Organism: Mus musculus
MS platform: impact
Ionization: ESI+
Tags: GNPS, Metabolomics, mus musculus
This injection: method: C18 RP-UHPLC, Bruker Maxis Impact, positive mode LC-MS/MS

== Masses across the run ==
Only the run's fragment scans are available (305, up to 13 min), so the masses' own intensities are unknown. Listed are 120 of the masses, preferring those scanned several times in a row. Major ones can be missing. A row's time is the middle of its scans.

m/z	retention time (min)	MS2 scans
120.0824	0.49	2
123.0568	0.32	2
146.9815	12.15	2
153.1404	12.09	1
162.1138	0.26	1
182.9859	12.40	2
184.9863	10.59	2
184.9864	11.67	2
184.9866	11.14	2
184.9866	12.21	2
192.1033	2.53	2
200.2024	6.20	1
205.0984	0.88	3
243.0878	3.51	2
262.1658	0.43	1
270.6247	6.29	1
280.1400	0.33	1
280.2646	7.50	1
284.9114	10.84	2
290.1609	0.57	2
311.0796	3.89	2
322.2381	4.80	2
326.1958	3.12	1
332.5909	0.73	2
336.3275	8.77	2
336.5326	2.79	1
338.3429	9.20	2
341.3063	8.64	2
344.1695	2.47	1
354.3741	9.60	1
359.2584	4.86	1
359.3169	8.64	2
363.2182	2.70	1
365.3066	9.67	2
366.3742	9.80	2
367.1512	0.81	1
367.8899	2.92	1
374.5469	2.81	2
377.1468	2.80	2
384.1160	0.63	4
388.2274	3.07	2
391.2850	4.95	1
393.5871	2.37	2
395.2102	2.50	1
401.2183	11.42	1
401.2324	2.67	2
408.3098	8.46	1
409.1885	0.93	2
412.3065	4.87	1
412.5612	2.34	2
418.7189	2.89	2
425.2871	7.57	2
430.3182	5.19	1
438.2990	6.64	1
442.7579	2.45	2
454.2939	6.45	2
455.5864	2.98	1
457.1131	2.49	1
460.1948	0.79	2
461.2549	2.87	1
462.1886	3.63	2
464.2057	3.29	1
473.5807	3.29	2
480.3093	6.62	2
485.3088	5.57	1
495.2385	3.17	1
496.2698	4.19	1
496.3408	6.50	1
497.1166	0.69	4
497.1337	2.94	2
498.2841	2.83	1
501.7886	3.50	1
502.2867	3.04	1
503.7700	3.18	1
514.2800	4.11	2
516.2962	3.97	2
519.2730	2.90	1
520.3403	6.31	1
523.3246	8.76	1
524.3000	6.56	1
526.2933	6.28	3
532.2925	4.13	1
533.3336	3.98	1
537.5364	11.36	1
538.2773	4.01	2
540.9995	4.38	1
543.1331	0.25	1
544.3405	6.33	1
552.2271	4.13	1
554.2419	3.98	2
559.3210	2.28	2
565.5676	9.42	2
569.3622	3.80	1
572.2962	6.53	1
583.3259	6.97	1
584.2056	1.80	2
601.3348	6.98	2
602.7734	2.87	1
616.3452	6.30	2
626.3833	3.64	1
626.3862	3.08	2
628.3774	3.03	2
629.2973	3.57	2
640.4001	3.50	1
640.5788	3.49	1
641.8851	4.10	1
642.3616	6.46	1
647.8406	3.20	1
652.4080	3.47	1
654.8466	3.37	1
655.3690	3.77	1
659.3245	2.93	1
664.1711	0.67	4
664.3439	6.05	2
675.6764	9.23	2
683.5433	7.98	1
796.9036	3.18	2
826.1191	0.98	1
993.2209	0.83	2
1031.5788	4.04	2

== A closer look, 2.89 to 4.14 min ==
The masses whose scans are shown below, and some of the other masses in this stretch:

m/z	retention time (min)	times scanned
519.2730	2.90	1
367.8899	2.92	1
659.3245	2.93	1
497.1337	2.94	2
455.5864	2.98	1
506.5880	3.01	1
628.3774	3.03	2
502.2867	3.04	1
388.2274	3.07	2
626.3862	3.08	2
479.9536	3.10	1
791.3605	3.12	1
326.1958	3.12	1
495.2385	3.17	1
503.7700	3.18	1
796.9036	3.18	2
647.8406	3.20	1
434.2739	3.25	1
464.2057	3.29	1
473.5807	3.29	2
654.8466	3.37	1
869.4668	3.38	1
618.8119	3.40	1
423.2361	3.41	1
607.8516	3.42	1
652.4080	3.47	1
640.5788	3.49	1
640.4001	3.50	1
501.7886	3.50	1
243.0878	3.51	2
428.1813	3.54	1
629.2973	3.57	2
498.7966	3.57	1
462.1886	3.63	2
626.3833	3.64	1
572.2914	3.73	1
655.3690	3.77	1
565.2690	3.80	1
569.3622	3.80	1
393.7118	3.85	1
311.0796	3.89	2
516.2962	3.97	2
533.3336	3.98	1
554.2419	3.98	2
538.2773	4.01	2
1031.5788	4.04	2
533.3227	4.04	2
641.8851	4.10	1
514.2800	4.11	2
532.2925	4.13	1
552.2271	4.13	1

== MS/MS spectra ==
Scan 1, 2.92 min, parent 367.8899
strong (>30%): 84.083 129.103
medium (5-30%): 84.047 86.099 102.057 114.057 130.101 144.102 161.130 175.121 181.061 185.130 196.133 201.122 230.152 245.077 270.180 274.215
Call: Low-mass fragments fit 114.057 C5H8NO2+, 102.057 C4H8NO2+, 86.099 C5H12N+. Possible markers: 86.099 (leucine or isoleucine immonium). No formula scored well. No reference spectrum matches.

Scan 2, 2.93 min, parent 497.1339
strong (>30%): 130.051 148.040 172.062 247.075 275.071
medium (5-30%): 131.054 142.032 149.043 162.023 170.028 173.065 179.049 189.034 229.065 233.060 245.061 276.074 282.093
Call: C20H25N4O9S+; most likely C20H24N4O9S as [M+H]+. No structure assigned. Likely class: Carboxylic acids and derivatives.
Annotated peaks:
- 130.051: C5H8NO3+
- 142.032: C6H8NOS+
- 148.040: C8H6NO2+
- 162.023: C5H8NO3S+
- 170.028: C7H8NO2S+
- 172.062: C7H10NO4+
Chance of each structure for C20H24N4O9S [M+H]+:
- CC(=O)NC(CCC(=O)NC(CSC(=O)c1ccccc1NC=O)C(=O)NCC(=O)O)C(=O)O (in silico) (0.10)
- something else (0.90)

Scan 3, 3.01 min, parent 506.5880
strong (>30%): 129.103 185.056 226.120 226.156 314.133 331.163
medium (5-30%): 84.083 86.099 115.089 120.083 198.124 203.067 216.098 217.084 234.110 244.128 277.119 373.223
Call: Low-mass fragments fit 84.083 C5H10N+. Possible markers: 84.083 (lysine or pipecolate immonium). No formula scored well. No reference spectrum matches.

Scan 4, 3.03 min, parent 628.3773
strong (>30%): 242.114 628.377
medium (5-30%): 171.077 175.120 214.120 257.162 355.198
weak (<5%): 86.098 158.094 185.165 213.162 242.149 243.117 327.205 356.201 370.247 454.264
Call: C27H50N9O8+; most likely C27H49N9O8 as [M+H]+. No structure assigned. Likely class: Carboxylic acids and derivatives.
Annotated peaks:
- 86.098: C5H12N+
- 171.077: C7H11N2O3+
- 175.120: C6H15N4O2+
- 185.165: C10H21N2O+
- 213.162: C11H21N2O2+
- 214.120: C9H16N3O3+
- 257.162: C11H21N4O3+
- 628.377: precursor

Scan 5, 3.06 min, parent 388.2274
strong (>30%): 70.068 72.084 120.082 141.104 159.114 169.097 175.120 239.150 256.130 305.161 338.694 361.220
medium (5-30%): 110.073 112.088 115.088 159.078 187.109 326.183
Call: Precursor loses HCN to 361.220. Low-mass fragments fit 120.082 C8H10N+, 115.088 C5H11N2O+. Possible markers: 120.082 (phenylalanine immonium). Candidate ion formulas, none certain: C18H34N3O4S+, score 0.09. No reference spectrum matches.

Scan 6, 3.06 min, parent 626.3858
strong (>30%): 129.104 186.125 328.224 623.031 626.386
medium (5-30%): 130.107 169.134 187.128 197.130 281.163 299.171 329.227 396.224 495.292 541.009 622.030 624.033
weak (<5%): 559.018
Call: C29H52N7O8+; most likely C29H51N7O8 as [M+H]+. No structure assigned.
Annotated peaks:
- 129.104: C6H13N2O+
- 169.134: C9H17N2O+
- 186.125: C8H16N3O2+
- 197.130: C10H17N2O2+
- 495.292: C23H39N6O6+
- 626.386: precursor

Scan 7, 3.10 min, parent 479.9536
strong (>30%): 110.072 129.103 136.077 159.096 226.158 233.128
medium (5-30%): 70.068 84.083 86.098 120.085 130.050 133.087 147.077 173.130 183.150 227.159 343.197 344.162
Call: Low-mass fragments fit 86.098 C5H12N+, 84.083 C5H10N+. Possible markers: 86.098 (leucine or isoleucine immonium), 84.083 (lysine or pipecolate immonium). No formula scored well. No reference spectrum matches.

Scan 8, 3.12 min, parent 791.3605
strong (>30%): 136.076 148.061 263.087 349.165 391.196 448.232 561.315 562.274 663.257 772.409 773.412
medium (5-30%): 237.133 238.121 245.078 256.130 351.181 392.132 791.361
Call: No formula scored well. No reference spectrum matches.

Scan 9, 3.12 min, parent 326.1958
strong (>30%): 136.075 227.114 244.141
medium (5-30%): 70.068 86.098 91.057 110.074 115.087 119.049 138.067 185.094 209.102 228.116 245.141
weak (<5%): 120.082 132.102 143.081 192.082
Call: A weak lead: CAR 8:0;O, C15H29NO5, [M+Na]+. This ion alone may not settle the call.
Annotated peaks:
- 86.098: C5H12N+
- 119.049: C8H7O+
- 120.082: C8H10N+
- 132.102: C6H14NO2+

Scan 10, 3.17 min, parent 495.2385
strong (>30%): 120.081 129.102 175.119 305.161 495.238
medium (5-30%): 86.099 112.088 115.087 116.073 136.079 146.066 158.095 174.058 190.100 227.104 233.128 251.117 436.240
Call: C22H35N6O5S+; most likely C22H34N6O5S as [M+H]+. No structure assigned.
Annotated peaks:
- 86.099: C5H12N+
- 112.088: C5H10N3+
- 115.087: C5H11N2O+
- 116.073: C5H10NO2+
- 120.081: C8H10N+
- 129.102: C6H13N2O+
- 136.079: C5H14NOS+
- 146.066: C6H12NOS+
- 174.058: C7H12NO2S+
- 175.119: C6H15N4O2+
- 190.100: C10H12N3O+
- 436.240: C21H34N5O3S+ (CHNO2 lost)
- 495.238: precursor
Chance of each structure for C22H34N6O5S [M+H]+:
- CSCCC(NC(C)=O)C(=O)NC(Cc1ccccc1)C(=O)NC(CCCNC(=N)N)C(=O)O (in silico) (0.12)
- something else (0.88)

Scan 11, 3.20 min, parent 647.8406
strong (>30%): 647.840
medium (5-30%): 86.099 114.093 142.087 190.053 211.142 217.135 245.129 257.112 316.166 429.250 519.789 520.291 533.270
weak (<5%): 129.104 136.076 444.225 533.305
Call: Low-mass fragments fit 114.093 C6H12NO+. No formula scored well. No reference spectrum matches.

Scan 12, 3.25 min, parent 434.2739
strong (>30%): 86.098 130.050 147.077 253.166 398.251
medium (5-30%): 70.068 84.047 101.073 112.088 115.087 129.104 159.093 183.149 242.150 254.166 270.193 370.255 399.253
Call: Low-mass fragments fit 115.087 C5H11N2O+, 101.073 C4H9N2O+, 86.098 C5H12N+. Possible markers: 86.098 (leucine or isoleucine immonium). No formula scored well. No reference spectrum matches.

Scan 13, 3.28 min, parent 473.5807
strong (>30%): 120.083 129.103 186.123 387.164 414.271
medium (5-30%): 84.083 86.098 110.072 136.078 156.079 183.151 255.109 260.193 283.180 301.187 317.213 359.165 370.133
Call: Low-mass fragments fit 86.098 C5H12N+, 84.083 C5H10N+. Possible markers: 86.098 (leucine or isoleucine immonium). No formula scored well. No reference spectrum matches.

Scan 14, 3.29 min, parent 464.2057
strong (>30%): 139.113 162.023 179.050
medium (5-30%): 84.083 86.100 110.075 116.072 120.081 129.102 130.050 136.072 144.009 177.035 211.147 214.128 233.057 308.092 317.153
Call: [M+H]+ of C19H33N3O8S; probably 4-hydroxynonenal glutathione, CCCCCC(O)C(CC=O)SCC(NC(=O)CCC(N)C(=O)O)C(=O)NCC(=O)O or a near isomer. Likely class: Carboxylic acids and derivatives.
Annotated peaks:
- 84.083: C5H10N+
- 116.072: C5H10NO2+
- 120.081: C8H10N+
- 129.102: C6H13N2O+
- 130.050: C5H8NO3+
- 136.072: C3H10N3O3+
- 139.113: C9H15O+
- 162.023: C5H8NO3S+
- 211.147: C11H19N2O2+
- 214.128: C11H20NOS+
- 233.057: C11H9N2O4+
- 308.092: C10H18N3O6S+

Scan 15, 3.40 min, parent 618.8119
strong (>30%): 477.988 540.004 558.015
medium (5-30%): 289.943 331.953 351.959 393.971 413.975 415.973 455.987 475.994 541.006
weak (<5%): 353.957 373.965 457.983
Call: Likely inorganic or metal-containing ion. A better scan would help confirm this.

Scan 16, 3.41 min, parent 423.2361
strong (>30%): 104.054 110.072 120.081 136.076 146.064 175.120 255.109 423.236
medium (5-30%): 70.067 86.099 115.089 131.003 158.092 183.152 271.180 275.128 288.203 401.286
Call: Low-mass fragments fit 115.089 C5H11N2O+, 70.067 C4H8N+. No formula scored well. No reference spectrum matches.

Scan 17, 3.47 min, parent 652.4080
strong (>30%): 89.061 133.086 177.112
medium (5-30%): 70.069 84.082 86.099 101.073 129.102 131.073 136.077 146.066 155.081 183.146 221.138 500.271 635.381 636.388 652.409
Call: Tentatively HO-PEG14-OH, OCCOCCOCCOCCOCCOCCOCCOCCOCCOCCOCCOCCOCCOCCO (C28H58O15, [M+NH4]+).
Annotated peaks:
- 89.061: C4H9O2+
- 131.073: C6H11O3+
- 133.086: C6H13O3+
- 177.112: C8H17O4+
- 221.138: C10H21O5+
- 636.388: C27H58NO15+ (CH4 lost)
- 652.409: precursor
Chance of each structure for C28H58O15 [M+NH4]+:
- HO-PEG14-OH, OCCOCCOCCOCCOCCOCCOCCOCCOCCOCCOCCOCCOCCOCCO (0.67)
- something else (0.33)

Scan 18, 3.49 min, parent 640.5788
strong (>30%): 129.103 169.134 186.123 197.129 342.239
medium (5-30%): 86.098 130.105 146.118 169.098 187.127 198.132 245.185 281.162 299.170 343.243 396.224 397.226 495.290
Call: Low-mass fragments fit 86.098 C5H12N+. No formula scored well. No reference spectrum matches.

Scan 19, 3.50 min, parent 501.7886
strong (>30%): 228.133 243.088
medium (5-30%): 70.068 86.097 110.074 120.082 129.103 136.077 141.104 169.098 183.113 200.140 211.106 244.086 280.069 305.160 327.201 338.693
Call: Low-mass fragments fit 120.082 C8H10N+, 86.097 C5H12N+. Possible markers: 120.082 (phenylalanine immonium), 86.097 (leucine or isoleucine immonium). No formula scored well. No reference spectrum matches.

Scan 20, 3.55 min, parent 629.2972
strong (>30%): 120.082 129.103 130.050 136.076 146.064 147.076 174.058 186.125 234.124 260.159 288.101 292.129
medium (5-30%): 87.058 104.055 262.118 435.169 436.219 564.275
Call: Low-mass fragments fit 120.082 C8H10N+. Possible markers: 120.082 (phenylalanine immonium). No formula scored well. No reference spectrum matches.

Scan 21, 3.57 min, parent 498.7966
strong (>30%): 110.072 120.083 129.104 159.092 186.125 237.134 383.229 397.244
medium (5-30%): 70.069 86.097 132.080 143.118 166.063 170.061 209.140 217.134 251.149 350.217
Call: Low-mass fragments fit 86.097 C5H12N+. Possible markers: 86.097 (leucine or isoleucine immonium). No formula scored well. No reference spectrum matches.

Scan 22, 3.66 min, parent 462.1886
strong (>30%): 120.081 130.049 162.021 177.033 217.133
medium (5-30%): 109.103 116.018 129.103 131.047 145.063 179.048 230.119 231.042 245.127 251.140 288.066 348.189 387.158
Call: C19H32N3O8S+; most likely C19H31N3O8S as [M+H]+. No structure assigned. Likely class: Carboxylic acids and derivatives.
Annotated peaks:
- 109.103: C8H13+
- 116.018: C4H6NOS+
- 120.081: C8H10N+
- 129.103: C6H13N2O+
- 130.049: C5H8NO3+
- 131.047: C4H7N2O3+
- 145.063: C5H9N2O3+
- 162.021: C5H8NO3S+
- 217.133: C13H17N2O+
- 230.119: C14H16NO2+
- 251.140: C13H19N2O3+
- 288.066: C10H14N3O5S+
- 348.189: C16H30NO5S+
- 387.158: C17H27N2O6S+ (C2H5NO2 lost)
Chance of each structure for C19H31N3O8S [M+H]+:
- CCCCCC1OC(=O)CC1SCC(NC(=O)CCC(N)C(=O)O)C(=O)NCC(=O)O (in silico) (0.15)
- something else (0.85)

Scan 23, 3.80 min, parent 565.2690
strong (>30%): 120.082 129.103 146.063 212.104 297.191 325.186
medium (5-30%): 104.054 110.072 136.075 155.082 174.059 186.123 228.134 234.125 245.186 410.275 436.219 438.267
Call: Low-mass fragments fit 120.082 C8H10N+. Possible markers: 120.082 (phenylalanine immonium). No formula scored well. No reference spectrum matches.

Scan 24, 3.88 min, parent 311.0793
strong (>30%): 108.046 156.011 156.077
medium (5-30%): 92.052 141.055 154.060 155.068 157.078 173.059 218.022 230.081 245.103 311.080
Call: Likely Sulfadimethoxine, COc1cc(NS(=O)(=O)c2ccc(N)cc2)nc(OC)n1 (C12H14N4O4S, [M+H]+). Likely class: Benzene and substituted derivatives. A better scan would help confirm this.
Annotated peaks:
- 92.052: C6H6N+
- 108.046: C6H6NO+
- 141.055: C7H9O3+
- 154.060: C6H8N3O2+
- 156.011: C6H6NO2S+
- 156.077: C6H10N3O2+
- 245.103: C12H13N4O2+ (H2O2S lost)
- 311.080: precursor
Chance of each structure for C12H14N4O4S [M+H]+:
- Sulfadimethoxine, COc1cc(NS(=O)(=O)c2ccc(N)cc2)nc(OC)n1 (0.71)
- Sulfadoxine, COc1ncnc(NS(=O)(=O)c2ccc(N)cc2)c1OC (0.07)
- sulphamoprine, COc1cc(OC)nc(NS(=O)(=O)c2ccc(N)cc2)n1 (0.05)
- something else (0.17)

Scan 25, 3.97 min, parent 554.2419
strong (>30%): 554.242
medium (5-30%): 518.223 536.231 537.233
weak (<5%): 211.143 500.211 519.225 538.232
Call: Precursor loses H2O to 536.231, 2 H2O to 518.223. No formula scored well. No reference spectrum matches.

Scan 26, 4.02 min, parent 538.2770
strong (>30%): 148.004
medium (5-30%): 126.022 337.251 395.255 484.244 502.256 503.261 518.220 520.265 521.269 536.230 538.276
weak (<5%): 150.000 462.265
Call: C26H45NNaO7S+; most likely C26H45NO7S as [M+Na]+. No structure assigned. Likely class: Steroids and steroid derivatives. A better scan would help confirm this.
Annotated peaks:
- 126.022: C2H8NO3S+
Chance of each structure for C26H45NO7S [M+Na]+:
- taurohyocholic acid, CC(CCC(=O)NCCS(=O)(=O)O)C1CCC2C3C(O)C(O)C4CC(O)CCC4(C)C3CCC12C (0.28)
- CC(CCC(=O)NCCS(=O)(=O)O)C1CCC2C3C(O)CC4CC(O)CCC4(C)C3C(O)CC12C (0.03)
- CC(CCC(=O)NCCS(=O)(=O)O)C1CCC2C3CC(O)C4CC(O)CCC4(C)C3CC(O)C12C (0.03)
- something else (0.66)

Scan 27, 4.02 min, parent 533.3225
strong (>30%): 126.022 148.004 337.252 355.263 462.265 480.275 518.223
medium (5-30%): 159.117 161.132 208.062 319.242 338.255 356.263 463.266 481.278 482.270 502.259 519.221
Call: Elutes with scan 26, and the two masses fit one molecule, C26H45NO7S, as [M+Na]+ there and [M+NH4]+ here. Tentatively taurohyocholic acid, CC(CCC(=O)NCCS(=O)(=O)O)C1CCC2C3C(O)C(O)C4CC(O)CCC4(C)C3CCC12C or a related isomer (C26H45NO7S, [M+NH4]+). Likely class: Steroids and steroid derivatives. A better scan would help confirm this.
Annotated peaks:
- 126.022: C2H8NO3S+
- 159.117: C12H15+
- 161.132: C12H17+
- 208.062: C10H10NO4+
Chance of each structure for C26H45NO7S [M+NH4]+:
- taurohyocholic acid, CC(CCC(=O)NCCS(=O)(=O)O)C1CCC2C3C(O)C(O)C4CC(O)CCC4(C)C3CCC12C (0.36)
- CC(CCC(=O)NCCS(=O)(=O)O)C1CCC2C3(O)CCC4CC(O)CCC4(C)C3CC(O)C12C (0.09)
- CC(CCC(=O)NCCS(=O)(=O)O)C1CCC2C3C(O)CC4CC(O)CCC4(C)C3(O)CCC12C (0.03)
- something else (0.52)

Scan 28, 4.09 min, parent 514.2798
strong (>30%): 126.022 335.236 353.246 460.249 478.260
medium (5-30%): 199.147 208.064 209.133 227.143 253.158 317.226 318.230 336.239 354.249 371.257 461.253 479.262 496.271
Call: Likely 7-oxo-taurodeoxycholate, CC(CCC(=O)NCCS(=O)(=O)O)C1CCC2C3C(=O)CC4CC(O)CCC4(C)C3CC(O)C12C (C26H43NO7S, [M+H]+). Likely class: Steroids and steroid derivatives.
Annotated peaks:
- 126.022: C2H8NO3S+
- 209.133: C16H17+
- 227.143: C16H19O+
- 253.158: C18H21O+
- 317.226: C24H29+
- 335.236: C24H31O+
- 353.246: C24H33O2+
- 371.257: C24H35O3+
- 478.260: C26H40NO5S+ (2 H2O lost)
- 496.271: C26H42NO6S+ (H2O lost)
Chance of each structure for C26H43NO7S [M+H]+:
- 7-oxo-taurodeoxycholate, CC(CCC(=O)NCCS(=O)(=O)O)C1CCC2C3C(=O)CC4CC(O)CCC4(C)C3CC(O)C12C (0.70)
- something else (0.30)

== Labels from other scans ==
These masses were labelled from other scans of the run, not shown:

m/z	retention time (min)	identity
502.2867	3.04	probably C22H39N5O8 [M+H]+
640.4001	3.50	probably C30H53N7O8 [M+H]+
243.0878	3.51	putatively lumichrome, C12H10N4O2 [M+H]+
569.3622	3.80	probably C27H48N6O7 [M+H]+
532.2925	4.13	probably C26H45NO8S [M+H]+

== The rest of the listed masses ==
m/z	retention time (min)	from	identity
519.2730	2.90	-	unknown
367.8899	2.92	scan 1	unknown
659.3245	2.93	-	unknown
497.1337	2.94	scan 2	probably C20H24N4O9S [M+H]+
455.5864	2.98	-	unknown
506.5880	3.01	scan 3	unknown
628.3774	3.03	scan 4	probably C27H49N9O8 [M+H]+
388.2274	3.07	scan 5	unknown
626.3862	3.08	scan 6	probably C29H51N7O8 [M+H]+
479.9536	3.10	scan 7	unknown
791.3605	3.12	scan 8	unknown
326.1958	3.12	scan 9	tentatively CAR 8:0;O, C15H29NO5 [M+Na]+
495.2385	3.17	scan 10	probably C22H34N6O5S [M+H]+
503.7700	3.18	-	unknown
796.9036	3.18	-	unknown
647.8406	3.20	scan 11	unknown
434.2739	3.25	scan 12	unknown
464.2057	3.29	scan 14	likely 4-hydroxynonenal glutathione or an isomer, C19H33N3O8S [M+H]+
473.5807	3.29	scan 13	unknown
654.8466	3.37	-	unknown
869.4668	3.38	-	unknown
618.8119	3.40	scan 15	probably an inorganic or metal-containing ion
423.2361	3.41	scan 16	unknown
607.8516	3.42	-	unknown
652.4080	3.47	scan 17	tentatively HO-PEG14-OH, C28H58O15 [M+NH4]+, usually a lab contaminant
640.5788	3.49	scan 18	unknown
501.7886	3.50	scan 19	unknown
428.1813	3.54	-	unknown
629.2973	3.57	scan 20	unknown
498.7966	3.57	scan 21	unknown
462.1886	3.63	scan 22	probably C19H31N3O8S [M+H]+
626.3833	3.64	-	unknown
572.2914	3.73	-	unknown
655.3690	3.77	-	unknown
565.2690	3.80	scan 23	unknown
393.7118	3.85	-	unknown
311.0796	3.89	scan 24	likely Sulfadimethoxine, C12H14N4O4S [M+H]+, often an added standard
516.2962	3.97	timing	probably [M+H]+ of the molecule that gives 533.3227 (tentatively taurohyocholic acid or an isomer)
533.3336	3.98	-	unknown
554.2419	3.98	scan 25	unknown
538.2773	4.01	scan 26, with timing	probably [M+Na]+ of the molecule that gives 533.3227 (tentatively taurohyocholic acid or an isomer)
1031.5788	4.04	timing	probably [2M+H]+ of the molecule that gives 533.3227 (tentatively taurohyocholic acid or an isomer)
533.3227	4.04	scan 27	tentatively taurohyocholic acid or an isomer, C26H45NO7S [M+NH4]+
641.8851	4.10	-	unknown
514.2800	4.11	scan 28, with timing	likely 7-oxo-taurodeoxycholate, C26H43NO7S [M+H]+, though it may just be [M+H-H2O]+ of the molecule that gives 532.2925 (C26H45NO8S)
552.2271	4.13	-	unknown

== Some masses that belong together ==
- At 4.04 min, 4 masses probably come from one molecule, tentatively taurohyocholic acid or an isomer (C26H45NO7S): 533.3227 [M+NH4]+, 516.2962 [M+H]+, 538.2773 [M+Na]+ and 1031.5788 [2M+H]+.